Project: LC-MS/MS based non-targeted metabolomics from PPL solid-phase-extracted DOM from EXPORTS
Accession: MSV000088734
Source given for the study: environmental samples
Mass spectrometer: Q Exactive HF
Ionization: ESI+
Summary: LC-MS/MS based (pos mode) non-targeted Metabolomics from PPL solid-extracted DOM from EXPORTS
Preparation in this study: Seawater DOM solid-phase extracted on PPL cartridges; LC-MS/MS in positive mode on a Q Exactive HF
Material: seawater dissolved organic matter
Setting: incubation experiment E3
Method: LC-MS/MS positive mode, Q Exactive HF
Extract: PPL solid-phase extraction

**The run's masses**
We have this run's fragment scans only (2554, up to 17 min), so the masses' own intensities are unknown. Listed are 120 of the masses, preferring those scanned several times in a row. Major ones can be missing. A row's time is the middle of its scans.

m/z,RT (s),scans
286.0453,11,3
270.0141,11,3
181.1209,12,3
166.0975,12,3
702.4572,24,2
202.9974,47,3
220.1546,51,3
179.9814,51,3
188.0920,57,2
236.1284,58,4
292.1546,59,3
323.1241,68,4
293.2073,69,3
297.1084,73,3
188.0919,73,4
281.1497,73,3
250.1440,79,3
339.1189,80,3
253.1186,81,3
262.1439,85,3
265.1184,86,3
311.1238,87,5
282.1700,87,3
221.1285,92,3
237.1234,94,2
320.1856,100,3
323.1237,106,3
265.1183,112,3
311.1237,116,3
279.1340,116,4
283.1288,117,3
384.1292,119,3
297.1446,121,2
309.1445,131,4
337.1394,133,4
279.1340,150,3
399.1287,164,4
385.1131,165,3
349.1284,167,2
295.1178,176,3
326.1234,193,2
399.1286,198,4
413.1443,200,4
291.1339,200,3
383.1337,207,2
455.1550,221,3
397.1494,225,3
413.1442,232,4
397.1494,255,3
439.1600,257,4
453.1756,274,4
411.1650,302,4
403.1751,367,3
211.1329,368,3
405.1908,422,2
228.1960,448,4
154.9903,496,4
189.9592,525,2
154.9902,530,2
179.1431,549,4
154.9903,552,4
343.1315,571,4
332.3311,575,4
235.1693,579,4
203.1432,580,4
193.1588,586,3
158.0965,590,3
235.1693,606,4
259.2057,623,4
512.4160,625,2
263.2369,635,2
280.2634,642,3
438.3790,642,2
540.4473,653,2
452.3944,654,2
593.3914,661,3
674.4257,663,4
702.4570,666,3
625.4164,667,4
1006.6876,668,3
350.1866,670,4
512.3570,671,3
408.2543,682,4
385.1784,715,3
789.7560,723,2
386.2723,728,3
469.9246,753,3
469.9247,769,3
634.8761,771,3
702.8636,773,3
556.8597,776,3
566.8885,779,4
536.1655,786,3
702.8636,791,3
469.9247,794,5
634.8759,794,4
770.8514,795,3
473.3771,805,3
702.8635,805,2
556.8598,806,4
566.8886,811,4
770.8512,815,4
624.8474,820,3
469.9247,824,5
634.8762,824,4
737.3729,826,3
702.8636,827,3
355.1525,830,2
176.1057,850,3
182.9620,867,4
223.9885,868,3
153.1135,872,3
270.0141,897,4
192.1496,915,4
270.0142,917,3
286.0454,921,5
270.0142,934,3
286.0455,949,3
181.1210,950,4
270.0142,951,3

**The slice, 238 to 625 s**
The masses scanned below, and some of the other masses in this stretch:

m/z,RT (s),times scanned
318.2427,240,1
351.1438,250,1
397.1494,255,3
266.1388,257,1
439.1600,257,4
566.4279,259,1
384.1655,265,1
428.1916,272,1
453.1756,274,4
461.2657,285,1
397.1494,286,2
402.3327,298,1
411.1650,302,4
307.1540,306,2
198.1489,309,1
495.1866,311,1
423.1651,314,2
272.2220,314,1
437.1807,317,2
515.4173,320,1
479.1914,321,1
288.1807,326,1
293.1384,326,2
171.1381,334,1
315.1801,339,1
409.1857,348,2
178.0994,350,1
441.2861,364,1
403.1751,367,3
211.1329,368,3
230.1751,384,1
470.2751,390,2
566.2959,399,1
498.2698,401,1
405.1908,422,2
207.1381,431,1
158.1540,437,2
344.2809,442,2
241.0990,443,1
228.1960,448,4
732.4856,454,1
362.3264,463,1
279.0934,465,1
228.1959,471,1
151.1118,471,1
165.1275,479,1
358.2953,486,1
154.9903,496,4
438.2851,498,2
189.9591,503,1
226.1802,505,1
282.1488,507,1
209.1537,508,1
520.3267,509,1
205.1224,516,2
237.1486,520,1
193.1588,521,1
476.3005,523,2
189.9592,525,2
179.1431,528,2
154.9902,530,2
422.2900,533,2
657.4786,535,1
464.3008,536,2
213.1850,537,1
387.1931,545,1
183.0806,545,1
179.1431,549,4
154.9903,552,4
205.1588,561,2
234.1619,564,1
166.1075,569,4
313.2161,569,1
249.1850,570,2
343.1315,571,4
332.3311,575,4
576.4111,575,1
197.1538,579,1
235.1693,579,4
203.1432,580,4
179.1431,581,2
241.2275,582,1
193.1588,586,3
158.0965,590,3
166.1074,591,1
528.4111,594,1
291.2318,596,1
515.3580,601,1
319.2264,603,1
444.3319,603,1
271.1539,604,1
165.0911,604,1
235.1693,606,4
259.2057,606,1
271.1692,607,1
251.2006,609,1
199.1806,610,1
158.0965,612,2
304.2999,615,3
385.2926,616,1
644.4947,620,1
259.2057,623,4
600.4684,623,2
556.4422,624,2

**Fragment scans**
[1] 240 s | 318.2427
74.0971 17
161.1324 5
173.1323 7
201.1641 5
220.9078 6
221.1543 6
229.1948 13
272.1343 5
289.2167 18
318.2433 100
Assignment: Ion formula C20H32NO2+; adduct and structure open.
Peaks:
  74.0971 = C4H12N+
  161.1324 = C12H17+
  173.1323 = C13H17+
  201.1641 = C15H21+
  221.1543 = C14H21O2+
  229.1948 = C17H25+
  289.2167 = C19H29O2+
  318.2433 = C20H32NO2+ precursor

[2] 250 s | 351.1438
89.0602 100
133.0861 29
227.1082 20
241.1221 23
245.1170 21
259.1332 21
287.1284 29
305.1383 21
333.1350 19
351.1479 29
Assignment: Likely formula C18H22O7 ([M+H]+, ion C18H23O7+).
Peaks:
  89.0602 = C4H9O2+
  133.0861 = C6H13O3+
  227.1082 = C15H15O2+
  241.1221 = C16H17O2+
  245.1170 = C15H17O3+
  259.1332 = C16H19O3+
  287.1284 = C17H19O4+
  333.1350 = C18H21O6+
  351.1479 = C18H23O7+ precursor

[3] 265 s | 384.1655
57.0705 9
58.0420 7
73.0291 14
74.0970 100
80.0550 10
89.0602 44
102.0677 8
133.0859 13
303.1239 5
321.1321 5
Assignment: Ion formula C18H26NO8+; adduct and structure open.
Peaks:
  57.0705 = C4H9+
  73.0291 = C3H5O2+
  89.0602 = C4H9O2+
  133.0859 = C6H13O3+
  303.1239 = C17H19O5+

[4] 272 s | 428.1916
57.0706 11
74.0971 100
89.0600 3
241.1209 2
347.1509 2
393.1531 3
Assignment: Ion formula C20H30NO9+; adduct and structure open. Another ion of the same compound would help confirm this.
Peaks:
  57.0706 = C4H9+

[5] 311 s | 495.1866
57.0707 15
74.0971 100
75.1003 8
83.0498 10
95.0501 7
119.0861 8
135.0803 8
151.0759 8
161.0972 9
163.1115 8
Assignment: Small ions: 151.0759 C9H11O2+, 119.0861 C9H11+, 83.0498 C5H7O+, 74.0971 C4H12N+.

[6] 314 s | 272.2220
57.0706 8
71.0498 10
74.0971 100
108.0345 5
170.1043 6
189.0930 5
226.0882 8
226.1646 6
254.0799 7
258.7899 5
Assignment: Likely formula C15H29NO3 ([M+H]+, ion C15H30NO3+). A better scan would help confirm this.
Peaks:
  57.0706 = C4H9+
  71.0498 = C4H7O+
  74.0971 = C4H12N+

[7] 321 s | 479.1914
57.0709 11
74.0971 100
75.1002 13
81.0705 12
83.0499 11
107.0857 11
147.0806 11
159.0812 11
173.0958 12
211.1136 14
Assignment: Formula C23H25F3N4O4 ([M+H]+), rings plus double bonds: 12. No structure assigned.
Peaks:
  57.0709 = C4H9+
  74.0971 = C4H12N+
  81.0705 = C6H9+
  83.0499 = C5H7O+
  107.0857 = C8H11+
  147.0806 = C10H11O+
  173.0958 = C12H13O+
  211.1136 = C12H16FO2+

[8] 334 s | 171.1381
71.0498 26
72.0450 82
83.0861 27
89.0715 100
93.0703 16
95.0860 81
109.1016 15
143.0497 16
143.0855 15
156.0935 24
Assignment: Likely formula C10H18O2 ([M+H]+, ion C10H19O2+).

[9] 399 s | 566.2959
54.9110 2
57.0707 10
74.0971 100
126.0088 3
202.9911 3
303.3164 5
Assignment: Candidate ion formulas, none certain: C29H44NO10+, score 0.35. Small ions: 74.0971 C4H12N+.

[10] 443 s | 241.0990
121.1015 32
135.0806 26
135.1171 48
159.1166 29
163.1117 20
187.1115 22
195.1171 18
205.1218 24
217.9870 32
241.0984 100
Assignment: Ion formula C13H18ClO2+; adduct and structure open.
Peaks:
  121.1015 = C9H13+
  135.0806 = C9H11O+
  135.1171 = C10H15+
  159.1166 = C12H15+
  163.1117 = C11H15O+
  187.1115 = C13H15O+
  241.0984 = C13H18ClO2+ precursor

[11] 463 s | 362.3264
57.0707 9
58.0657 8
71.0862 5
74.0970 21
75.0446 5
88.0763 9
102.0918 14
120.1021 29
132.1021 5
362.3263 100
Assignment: Ion formula C20H44NO4+; adduct and structure open. Likely class: Organonitrogen compounds.
Peaks:
  57.0707 = C4H9+
  58.0657 = C3H8N+
  71.0862 = C5H11+
  74.0970 = C4H12N+
  75.0446 = C3H7O2+
  88.0763 = C4H10NO+
  102.0918 = C5H12NO+
  120.1021 = C5H14NO2+
  132.1021 = C6H14NO2+
  362.3263 = C20H44NO4+ precursor

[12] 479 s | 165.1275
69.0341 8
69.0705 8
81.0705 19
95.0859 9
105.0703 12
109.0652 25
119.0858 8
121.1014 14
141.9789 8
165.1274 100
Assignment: Ion formula C11H17O+; adduct and structure open.
Peaks:
  69.0341 = C4H5O+
  69.0705 = C5H9+
  81.0705 = C6H9+
  95.0859 = C7H11+
  105.0703 = C8H9+
  109.0652 = C7H9O+
  119.0858 = C9H11+
  121.1014 = C9H13+
  165.1274 = C11H17O+ precursor

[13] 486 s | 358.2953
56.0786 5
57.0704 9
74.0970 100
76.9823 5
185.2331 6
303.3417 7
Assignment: Ion formula C20H40NO4+; adduct and structure open.
Peaks:
  57.0704 = C4H9+
  74.0970 = C4H12N+

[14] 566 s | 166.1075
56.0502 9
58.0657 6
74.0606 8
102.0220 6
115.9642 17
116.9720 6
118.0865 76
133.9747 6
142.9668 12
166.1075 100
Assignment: Ion formula C6H16NO4+; adduct and structure open.
Possible structures for C6H15NO4 [M+H]+ (probability):
  2-hydroxy-N,N-bis(2-hydroxyethyl)ethanamine oxide, [O-][N+](CCO)(CCO)CCO: 48%
  none of these: 52%
Peaks:
  56.0502 = C3H6N+
  58.0657 = C3H8N+
  74.0606 = C3H8NO+
  118.0865 = C5H12NO2+
  166.1075 = C6H16NO4+ precursor

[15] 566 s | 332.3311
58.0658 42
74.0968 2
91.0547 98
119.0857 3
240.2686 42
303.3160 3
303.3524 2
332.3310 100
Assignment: [M]+ of C23H42N: Benzyl-dimethyl-tetradecylammonium, CCCCCCCCCCCCCC[N+](C)(C)Cc1ccccc1, or an isomer much like it. Likely class: Benzene and substituted derivatives.
Peaks:
  58.0658 = C3H8N+
  91.0547 = C7H7+
  240.2686 = C16H34N+
  332.3310 = C23H42N+ precursor

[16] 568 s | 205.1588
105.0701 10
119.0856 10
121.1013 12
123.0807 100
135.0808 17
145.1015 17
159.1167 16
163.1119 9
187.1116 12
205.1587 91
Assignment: Ion formula C14H21O+; adduct and structure open.
Peaks:
  105.0701 = C8H9+
  119.0856 = C9H11+
  121.1013 = C9H13+
  123.0807 = C8H11O+
  135.0808 = C9H11O+
  145.1015 = C11H13+
  159.1167 = C12H15+
  163.1119 = C11H15O+
  205.1587 = C14H21O+ precursor

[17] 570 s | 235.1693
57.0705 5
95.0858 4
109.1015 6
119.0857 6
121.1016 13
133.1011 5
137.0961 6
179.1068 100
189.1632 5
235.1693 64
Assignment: Ion formula C15H23O2+; adduct and structure open.
Peaks:
  57.0705 = C4H9+
  95.0858 = C7H11+
  109.1015 = C8H13+
  119.0857 = C9H11+
  121.1016 = C9H13+
  133.1011 = C10H13+
  137.0961 = C9H13O+
  179.1068 = C11H15O2+
  235.1693 = C15H23O2+ precursor

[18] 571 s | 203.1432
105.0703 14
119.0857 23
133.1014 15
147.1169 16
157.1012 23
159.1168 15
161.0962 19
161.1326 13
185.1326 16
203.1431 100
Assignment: Ion formula C14H19O+; adduct and structure open.
Peaks:
  105.0703 = C8H9+
  119.0857 = C9H11+
  133.1014 = C10H13+
  147.1169 = C11H15+
  157.1012 = C12H13+
  159.1168 = C12H15+
  161.0962 = C11H13O+
  161.1326 = C12H17+
  185.1326 = C14H17+
  203.1431 = C14H19O+ precursor

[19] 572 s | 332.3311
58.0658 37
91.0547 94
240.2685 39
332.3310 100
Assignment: [M]+ of C23H42N: Benzyl-dimethyl-tetradecylammonium, CCCCCCCCCCCCCC[N+](C)(C)Cc1ccccc1, or an isomer much like it. Likely class: Benzene and substituted derivatives.
Peaks:
  58.0658 = C3H8N+
  91.0547 = C7H7+
  240.2685 = C16H34N+
  332.3310 = C23H42N+ precursor

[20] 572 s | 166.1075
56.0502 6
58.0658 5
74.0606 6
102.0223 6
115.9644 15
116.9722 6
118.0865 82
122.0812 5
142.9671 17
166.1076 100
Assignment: Ion formula C6H16NO4+; adduct and structure open.
Possible structures for C6H15NO4 [M+H]+ (probability):
  2-hydroxy-N,N-bis(2-hydroxyethyl)ethanamine oxide, [O-][N+](CCO)(CCO)CCO: 48%
  none of these: 52%
Peaks:
  56.0502 = C3H6N+
  58.0658 = C3H8N+
  74.0606 = C3H8NO+
  118.0865 = C5H12NO2+
  122.0812 = C4H12NO3+
  166.1076 = C6H16NO4+ precursor

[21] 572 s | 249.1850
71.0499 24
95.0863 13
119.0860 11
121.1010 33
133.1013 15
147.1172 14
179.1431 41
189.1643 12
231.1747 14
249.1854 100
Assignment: Ion formula C16H25O2+; adduct and structure open.
Peaks:
  71.0499 = C4H7O+
  95.0863 = C7H11+
  119.0860 = C9H11+
  121.1010 = C9H13+
  133.1013 = C10H13+
  147.1172 = C11H15+
  179.1431 = C12H19O+
  189.1643 = C14H21+
  231.1747 = C16H23O+
  249.1854 = C16H25O2+ precursor

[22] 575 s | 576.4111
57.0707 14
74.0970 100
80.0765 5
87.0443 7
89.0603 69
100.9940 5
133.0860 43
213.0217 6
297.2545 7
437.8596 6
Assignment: Best ion formula, uncertain: C30H58NO9+. This spectrum alone may not be enough to confirm it.
Peaks:
  57.0707 = C4H9+
  87.0443 = C4H7O2+
  89.0603 = C4H9O2+
  133.0860 = C6H13O3+

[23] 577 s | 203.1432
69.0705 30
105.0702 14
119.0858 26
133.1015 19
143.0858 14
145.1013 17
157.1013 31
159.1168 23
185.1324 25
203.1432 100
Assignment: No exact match. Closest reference: 8a-methyl-3,5-dimethylidene-dodecahydronaphtho[2,3-b]furan-2-one, C=C1C(=O)OC2CC3(C)CCCC(=C)C3CC12 ([M+H-H2O]+ 215.1430), shifted by -12.0000 (-C). Ion formula C14H19O+. Treat the relationship as a lead only.
Peaks:
  69.0705 = C5H9+
  105.0702 = C8H9+
  119.0858 = C9H11+
  133.1015 = C10H13+
  143.0858 = C11H11+
  145.1013 = C11H13+
  157.1013 = C12H13+
  159.1168 = C12H15+
  185.1324 = C14H17+
  203.1432 = C14H19O+ precursor

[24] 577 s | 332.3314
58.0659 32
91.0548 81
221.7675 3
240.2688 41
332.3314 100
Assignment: [M]+ of C23H42N: Benzyl-dimethyl-tetradecylammonium, CCCCCCCCCCCCCC[N+](C)(C)Cc1ccccc1, or an isomer much like it. Likely class: Benzene and substituted derivatives.
Peaks:
  58.0659 = C3H8N+
  91.0548 = C7H7+
  240.2688 = C16H34N+
  332.3314 = C23H42N+ precursor

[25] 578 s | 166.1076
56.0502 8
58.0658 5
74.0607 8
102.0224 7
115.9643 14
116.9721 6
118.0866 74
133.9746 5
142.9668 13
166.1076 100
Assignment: Ion formula C6H16NO4+; adduct and structure open.
Possible structures for C6H15NO4 [M+H]+ (probability):
  2-hydroxy-N,N-bis(2-hydroxyethyl)ethanamine oxide, [O-][N+](CCO)(CCO)CCO: 48%
  none of these: 52%
Peaks:
  56.0502 = C3H6N+
  58.0658 = C3H8N+
  74.0607 = C3H8NO+
  118.0866 = C5H12NO2+
  166.1076 = C6H16NO4+ precursor

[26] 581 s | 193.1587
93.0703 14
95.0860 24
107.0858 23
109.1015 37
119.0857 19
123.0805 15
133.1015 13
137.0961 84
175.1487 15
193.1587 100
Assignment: Likely formula C13H20O ([M+H]+, ion C13H21O+).
Possible structures for C13H20O [M+H]+ (probability):
  beta-ionone, CC(=O)C=CC1=C(C)CCCC1(C)C: 29%
  2-methyl-3-(2,6,6-trimethylcyclohex-2-en-1-yl)prop-2-enal, CC(C=O)=CC1C(C)=CCCC1(C)C: 4%
  3a,6-dimethyl-6a-propan-2-yl-3,4-dihydro-1H-pentalen-2-one, CC1=CCC2(C)CC(=O)CC12C(C)C: 4%
  CC(C)=C1CCC2(C)CC(=O)CC12C: 3%
  none of these: 60%
Peaks:
  93.0703 = C7H9+
  95.0860 = C7H11+
  107.0858 = C8H11+
  109.1015 = C8H13+
  119.0857 = C9H11+
  123.0805 = C8H11O+
  133.1015 = C10H13+
  137.0961 = C9H13O+
  175.1487 = C13H19+
  193.1587 = C13H21O+ precursor

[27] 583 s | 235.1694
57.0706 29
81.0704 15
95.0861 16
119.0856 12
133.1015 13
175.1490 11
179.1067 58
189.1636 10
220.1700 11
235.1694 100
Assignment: Likely formula C15H22O2 ([M+H]+, ion C15H23O2+).
Possible structures for C15H22O2 [M+H]+ (probability):
  3,5-Ditert-butyl-4-hydroxybenzaldehyde, CC(C)(C)c1cc(C=O)cc(C(C)(C)C)c1O: 21%
  3,5-Di-tert-butylsalicylaldehyde, CC(C)(C)c1cc(C=O)c(O)c(C(C)(C)C)c1: 13%
  3,5-Di-tert-butylbenzoic acid, CC(C)(C)c1cc(C(=O)O)cc(C(C)(C)C)c1: 4%
  none of these: 62%
Peaks:
  57.0706 = C4H9+
  81.0704 = C6H9+
  95.0861 = C7H11+
  119.0856 = C9H11+
  133.1015 = C10H13+
  175.1490 = C13H19+
  179.1067 = C11H15O2+
  189.1636 = C14H21+
  235.1694 = C15H23O2+ precursor

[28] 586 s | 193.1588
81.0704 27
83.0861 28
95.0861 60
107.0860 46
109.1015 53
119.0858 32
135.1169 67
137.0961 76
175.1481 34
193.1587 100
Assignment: Likely formula C13H20O ([M+H]+, ion C13H21O+).
Possible structures for C13H20O [M+H]+ (probability):
  beta-ionone, CC(=O)C=CC1=C(C)CCCC1(C)C: 29%
  2-methyl-3-(2,6,6-trimethylcyclohex-2-en-1-yl)prop-2-enal, CC(C=O)=CC1C(C)=CCCC1(C)C: 4%
  3a,6-dimethyl-6a-propan-2-yl-3,4-dihydro-1H-pentalen-2-one, CC1=CCC2(C)CC(=O)CC12C(C)C: 4%
  CC(C)=C1CCC2(C)CC(=O)CC12C: 3%
  none of these: 60%
Peaks:
  81.0704 = C6H9+
  83.0861 = C6H11+
  95.0861 = C7H11+
  107.0860 = C8H11+
  109.1015 = C8H13+
  119.0858 = C9H11+
  135.1169 = C10H15+
  137.0961 = C9H13O+
  175.1481 = C13H19+
  193.1587 = C13H21O+ precursor

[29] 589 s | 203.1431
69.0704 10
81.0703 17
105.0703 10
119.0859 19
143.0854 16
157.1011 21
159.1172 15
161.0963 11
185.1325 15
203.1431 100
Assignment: Ion formula C14H19O+; adduct and structure open.
Peaks:
  69.0704 = C5H9+
  81.0703 = C6H9+
  105.0703 = C8H9+
  119.0859 = C9H11+
  143.0854 = C11H11+
  157.1011 = C12H13+
  159.1172 = C12H15+
  161.0963 = C11H13O+
  185.1325 = C14H17+
  203.1431 = C14H19O+ precursor

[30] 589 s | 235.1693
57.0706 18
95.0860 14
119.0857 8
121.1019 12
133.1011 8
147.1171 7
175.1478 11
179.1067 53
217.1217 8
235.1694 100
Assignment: Likely formula C15H22O2 ([M+H]+, ion C15H23O2+).
Possible structures for C15H22O2 [M+H]+ (probability):
  3,5-Ditert-butyl-4-hydroxybenzaldehyde, CC(C)(C)c1cc(C=O)cc(C(C)(C)C)c1O: 21%
  3,5-Di-tert-butylsalicylaldehyde, CC(C)(C)c1cc(C=O)c(O)c(C(C)(C)C)c1: 13%
  3,5-Di-tert-butylbenzoic acid, CC(C)(C)c1cc(C(=O)O)cc(C(C)(C)C)c1: 4%
  none of these: 62%
Peaks:
  57.0706 = C4H9+
  95.0860 = C7H11+
  119.0857 = C9H11+
  121.1019 = C9H13+
  133.1011 = C10H13+
  147.1171 = C11H15+
  175.1478 = C13H19+
  179.1067 = C11H15O2+
  235.1694 = C15H23O2+ precursor

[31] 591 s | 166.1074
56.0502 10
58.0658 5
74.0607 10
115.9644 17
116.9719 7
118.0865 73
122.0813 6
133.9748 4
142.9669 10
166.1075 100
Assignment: Ion formula C6H16NO4+; adduct and structure open.
Possible structures for C6H15NO4 [M+H]+ (probability):
  2-hydroxy-N,N-bis(2-hydroxyethyl)ethanamine oxide, [O-][N+](CCO)(CCO)CCO: 48%
  none of these: 52%
Peaks:
  56.0502 = C3H6N+
  58.0658 = C3H8N+
  74.0607 = C3H8NO+
  118.0865 = C5H12NO2+
  122.0813 = C4H12NO3+
  166.1075 = C6H16NO4+ precursor

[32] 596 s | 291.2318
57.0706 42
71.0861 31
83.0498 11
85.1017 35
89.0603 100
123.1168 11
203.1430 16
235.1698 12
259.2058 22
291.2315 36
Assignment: Ion formula C19H31O2+; adduct and structure open.
Peaks:
  57.0706 = C4H9+
  71.0861 = C5H11+
  83.0498 = C5H7O+
  85.1017 = C6H13+
  123.1168 = C9H15+
  203.1430 = C14H19O+
  235.1698 = C15H23O2+
  259.2058 = C18H27O+
  291.2315 = C19H31O2+ precursor

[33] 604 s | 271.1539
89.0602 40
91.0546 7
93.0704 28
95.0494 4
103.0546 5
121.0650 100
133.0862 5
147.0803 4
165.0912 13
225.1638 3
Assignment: Ion formula C14H23O5+; adduct and structure open. Likely class: Phenol ethers. May be an in-source fragment.
Peaks:
  89.0602 = C4H9O2+
  91.0546 = C7H7+
  93.0704 = C7H9+
  103.0546 = C8H7+
  121.0650 = C8H9O+
  133.0862 = C6H13O3+
  147.0803 = C10H11O+
  165.0912 = C10H13O2+

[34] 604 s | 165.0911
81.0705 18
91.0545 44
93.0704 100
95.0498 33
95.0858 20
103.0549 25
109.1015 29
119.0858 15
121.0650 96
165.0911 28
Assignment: Ion formula C10H13O2+; adduct and structure open.
Peaks:
  81.0705 = C6H9+
  91.0545 = C7H7+
  93.0704 = C7H9+
  95.0498 = C6H7O+
  95.0858 = C7H11+
  103.0549 = C8H7+
  109.1015 = C8H13+
  119.0858 = C9H11+
  121.0650 = C8H9O+
  165.0911 = C10H13O2+ precursor

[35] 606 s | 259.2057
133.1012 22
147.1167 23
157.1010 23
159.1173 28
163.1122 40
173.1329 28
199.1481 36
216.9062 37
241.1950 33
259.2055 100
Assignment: Ion formula C18H27O+; adduct and structure open.
Peaks:
  133.1012 = C10H13+
  147.1167 = C11H15+
  157.1010 = C12H13+
  159.1173 = C12H15+
  163.1122 = C11H15O+
  173.1329 = C13H17+
  199.1481 = C15H19+
  241.1950 = C18H25+
  259.2055 = C18H27O+ precursor

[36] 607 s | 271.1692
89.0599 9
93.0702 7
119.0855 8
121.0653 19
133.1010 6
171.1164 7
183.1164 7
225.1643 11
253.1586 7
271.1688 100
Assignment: Ion formula C18H23O2+; adduct and structure open.
Peaks:
  93.0702 = C7H9+
  119.0855 = C9H11+
  121.0653 = C8H9O+
  133.1010 = C10H13+
  171.1164 = C13H15+
  225.1643 = C17H21+
  253.1586 = C18H21O+
  271.1688 = C18H23O2+ precursor

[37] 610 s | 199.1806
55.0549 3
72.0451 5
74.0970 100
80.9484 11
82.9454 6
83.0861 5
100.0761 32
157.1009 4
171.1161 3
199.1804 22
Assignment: Likely formula C11H22N2O ([M+H]+, ion C11H23N2O+). Likely class: Organic carbonic acids and derivatives.
Possible structures for C11H22N2O [M+H]+ (probability):
  3-cyclohexyl-1,1-diethylurea, CCN(CC)C(=O)NC1CCCCC1: 20%
  none of these: 80%
Peaks:
  72.0451 = C3H6NO+
  74.0970 = C4H12N+
  83.0861 = C6H11+
  100.0761 = C5H10NO+
  199.1804 = C11H23N2O+ precursor

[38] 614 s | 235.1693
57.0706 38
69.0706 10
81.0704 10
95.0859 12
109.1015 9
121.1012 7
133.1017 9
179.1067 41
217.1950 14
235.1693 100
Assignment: Likely formula C15H22O2 ([M+H]+, ion C15H23O2+).
Possible structures for C15H22O2 [M+H]+ (probability):
  3,5-Ditert-butyl-4-hydroxybenzaldehyde, CC(C)(C)c1cc(C=O)cc(C(C)(C)C)c1O: 22%
  3,5-Di-tert-butylsalicylaldehyde, CC(C)(C)c1cc(C=O)c(O)c(C(C)(C)C)c1: 13%
  3,5-Di-tert-butylbenzoic acid, CC(C)(C)c1cc(C(=O)O)cc(C(C)(C)C)c1: 4%
  none of these: 61%
Peaks:
  57.0706 = C4H9+
  69.0706 = C5H9+
  81.0704 = C6H9+
  95.0859 = C7H11+
  109.1015 = C8H13+
  121.1012 = C9H13+
  133.1017 = C10H13+
  179.1067 = C11H15O2+
  235.1693 = C15H23O2+ precursor

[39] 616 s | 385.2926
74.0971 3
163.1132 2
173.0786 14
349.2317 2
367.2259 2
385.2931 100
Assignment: Likely formula C20H42O5 ([M+Na]+, ion C20H42NaO5+). Likely class: Organooxygen compounds. Another ion of the same compound would help confirm this.
Peaks:
  163.1132 = C11H15O+
  173.0786 = C6H14NaO4+
  385.2931 = C20H42NaO5+ precursor

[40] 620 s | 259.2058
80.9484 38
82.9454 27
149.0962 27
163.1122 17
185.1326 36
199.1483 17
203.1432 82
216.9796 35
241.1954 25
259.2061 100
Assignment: Ion formula C18H27O+; adduct and structure open.
Peaks:
  149.0962 = C10H13O+
  163.1122 = C11H15O+
  185.1326 = C14H17+
  199.1483 = C15H19+
  203.1432 = C14H19O+
  241.1954 = C18H25+
  259.2061 = C18H27O+ precursor

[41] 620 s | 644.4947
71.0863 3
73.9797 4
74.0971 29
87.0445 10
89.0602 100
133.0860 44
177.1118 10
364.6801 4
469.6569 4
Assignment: Ion formula C32H70NO11+; adduct and structure open. Likely class: Organooxygen compounds.
Peaks:
  87.0445 = C4H7O2+
  89.0602 = C4H9O2+
  133.0860 = C6H13O3+
  177.1118 = C8H17O4+

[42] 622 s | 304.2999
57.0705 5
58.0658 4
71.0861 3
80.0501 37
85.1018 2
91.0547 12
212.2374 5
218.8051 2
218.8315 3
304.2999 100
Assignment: Ion formula C21H38N+; adduct and structure open.
Peaks:
  57.0705 = C4H9+
  58.0658 = C3H8N+
  71.0861 = C5H11+
  80.0501 = C5H6N+
  85.1018 = C6H13+
  91.0547 = C7H7+
  212.2374 = C14H30N+
  304.2999 = C21H38N+ precursor

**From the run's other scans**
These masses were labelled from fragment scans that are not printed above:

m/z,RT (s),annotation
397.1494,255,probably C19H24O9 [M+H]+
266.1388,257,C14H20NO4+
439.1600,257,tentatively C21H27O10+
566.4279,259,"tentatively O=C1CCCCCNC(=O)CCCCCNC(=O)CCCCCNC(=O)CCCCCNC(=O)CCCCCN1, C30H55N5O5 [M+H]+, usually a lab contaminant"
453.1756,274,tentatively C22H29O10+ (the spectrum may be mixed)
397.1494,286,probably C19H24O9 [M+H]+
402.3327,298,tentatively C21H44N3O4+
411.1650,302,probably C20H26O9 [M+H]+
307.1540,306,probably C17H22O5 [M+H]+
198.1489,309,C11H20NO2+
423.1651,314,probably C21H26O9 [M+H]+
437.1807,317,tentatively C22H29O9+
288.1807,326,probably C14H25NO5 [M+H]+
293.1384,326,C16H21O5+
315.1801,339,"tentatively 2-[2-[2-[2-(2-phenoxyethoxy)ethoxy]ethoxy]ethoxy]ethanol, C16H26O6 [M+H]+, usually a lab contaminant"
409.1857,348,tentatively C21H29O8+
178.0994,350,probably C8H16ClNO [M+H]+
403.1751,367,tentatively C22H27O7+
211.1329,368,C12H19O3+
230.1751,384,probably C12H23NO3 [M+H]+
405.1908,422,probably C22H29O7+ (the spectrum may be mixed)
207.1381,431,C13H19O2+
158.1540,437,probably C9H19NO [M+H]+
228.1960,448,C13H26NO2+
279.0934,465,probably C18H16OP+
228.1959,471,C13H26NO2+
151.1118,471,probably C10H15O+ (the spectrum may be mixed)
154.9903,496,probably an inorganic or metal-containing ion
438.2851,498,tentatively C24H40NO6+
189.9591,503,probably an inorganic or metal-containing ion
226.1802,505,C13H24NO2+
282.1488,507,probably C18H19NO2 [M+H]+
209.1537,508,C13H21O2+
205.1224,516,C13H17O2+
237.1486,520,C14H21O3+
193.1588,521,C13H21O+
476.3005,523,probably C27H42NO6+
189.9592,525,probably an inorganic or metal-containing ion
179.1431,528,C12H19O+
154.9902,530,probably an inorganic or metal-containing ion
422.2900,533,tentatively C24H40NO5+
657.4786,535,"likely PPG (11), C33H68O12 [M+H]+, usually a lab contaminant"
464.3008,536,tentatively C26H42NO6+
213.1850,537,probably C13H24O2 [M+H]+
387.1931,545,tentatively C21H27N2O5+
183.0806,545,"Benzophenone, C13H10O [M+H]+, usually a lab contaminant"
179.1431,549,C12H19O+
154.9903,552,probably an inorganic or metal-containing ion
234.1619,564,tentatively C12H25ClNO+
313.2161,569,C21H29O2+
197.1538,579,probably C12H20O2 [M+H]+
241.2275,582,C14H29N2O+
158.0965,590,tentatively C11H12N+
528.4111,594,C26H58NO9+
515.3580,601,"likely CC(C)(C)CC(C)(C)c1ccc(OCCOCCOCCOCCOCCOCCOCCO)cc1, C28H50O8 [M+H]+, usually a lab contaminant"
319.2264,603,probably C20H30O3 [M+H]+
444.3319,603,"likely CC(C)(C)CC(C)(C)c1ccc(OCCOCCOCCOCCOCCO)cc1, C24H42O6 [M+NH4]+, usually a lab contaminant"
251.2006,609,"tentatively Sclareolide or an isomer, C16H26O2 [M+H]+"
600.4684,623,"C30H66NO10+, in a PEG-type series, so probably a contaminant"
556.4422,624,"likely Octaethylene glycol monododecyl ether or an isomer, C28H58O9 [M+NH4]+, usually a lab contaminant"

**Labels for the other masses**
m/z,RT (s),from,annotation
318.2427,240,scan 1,C20H32NO2+
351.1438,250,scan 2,probably C18H22O7 [M+H]+
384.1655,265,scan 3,C18H26NO8+
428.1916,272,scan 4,probably C20H30NO9+
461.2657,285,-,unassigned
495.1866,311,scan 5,unassigned
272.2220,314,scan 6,probably C15H29NO3 [M+H]+
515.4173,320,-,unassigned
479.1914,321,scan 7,probably C23H25F3N4O4 [M+H]+
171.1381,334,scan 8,probably C10H18O2 [M+H]+
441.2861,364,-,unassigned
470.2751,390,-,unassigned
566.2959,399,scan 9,unassigned
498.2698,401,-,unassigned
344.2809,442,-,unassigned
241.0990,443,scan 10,C13H18ClO2+
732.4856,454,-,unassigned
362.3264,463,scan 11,C20H44NO4+
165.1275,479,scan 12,C11H17O+
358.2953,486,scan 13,C20H40NO4+
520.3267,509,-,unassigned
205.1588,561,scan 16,C14H21O+
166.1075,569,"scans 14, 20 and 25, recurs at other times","C6H16NO4+ (perhaps background, or a peak's tail)"
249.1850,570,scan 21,C16H25O2+
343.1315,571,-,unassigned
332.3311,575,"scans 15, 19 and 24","Benzyl-dimethyl-tetradecylammonium or an isomer, C23H42N [M]+, usually a lab contaminant"
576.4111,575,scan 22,"tentatively C30H58NO9+, in a PEG-type series, so probably a contaminant"
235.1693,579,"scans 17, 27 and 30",probably C15H22O2 [M+H]+
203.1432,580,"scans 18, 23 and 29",C14H19O+
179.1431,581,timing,probably [M+H-H2O]+ of the molecule that gives 197.1538 (C12H20O2)
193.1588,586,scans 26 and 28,probably C13H20O [M+H]+
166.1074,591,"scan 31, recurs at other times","C6H16NO4+ (perhaps background, or a peak's tail)"
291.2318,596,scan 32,C19H31O2+
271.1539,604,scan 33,C14H23O5+
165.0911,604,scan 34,C10H13O2+
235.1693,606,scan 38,probably C15H22O2 [M+H]+
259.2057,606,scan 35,C18H27O+
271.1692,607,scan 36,C18H23O2+
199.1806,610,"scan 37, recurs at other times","probably C11H22N2O [M+H]+ (perhaps background, or a peak's tail)"
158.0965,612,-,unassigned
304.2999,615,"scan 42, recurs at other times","C21H38N+ (perhaps background, or a peak's tail)"
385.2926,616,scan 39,probably C20H42O5 [M+Na]+
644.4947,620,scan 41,"C32H70NO11+, in a PEG-type series, so probably a contaminant"
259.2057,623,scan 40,C18H27O+

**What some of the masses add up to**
- At 579 s, 2 masses probably come from one molecule, C12H20O2: 197.1538 [M+H]+ and 179.1431 [M+H-H2O]+.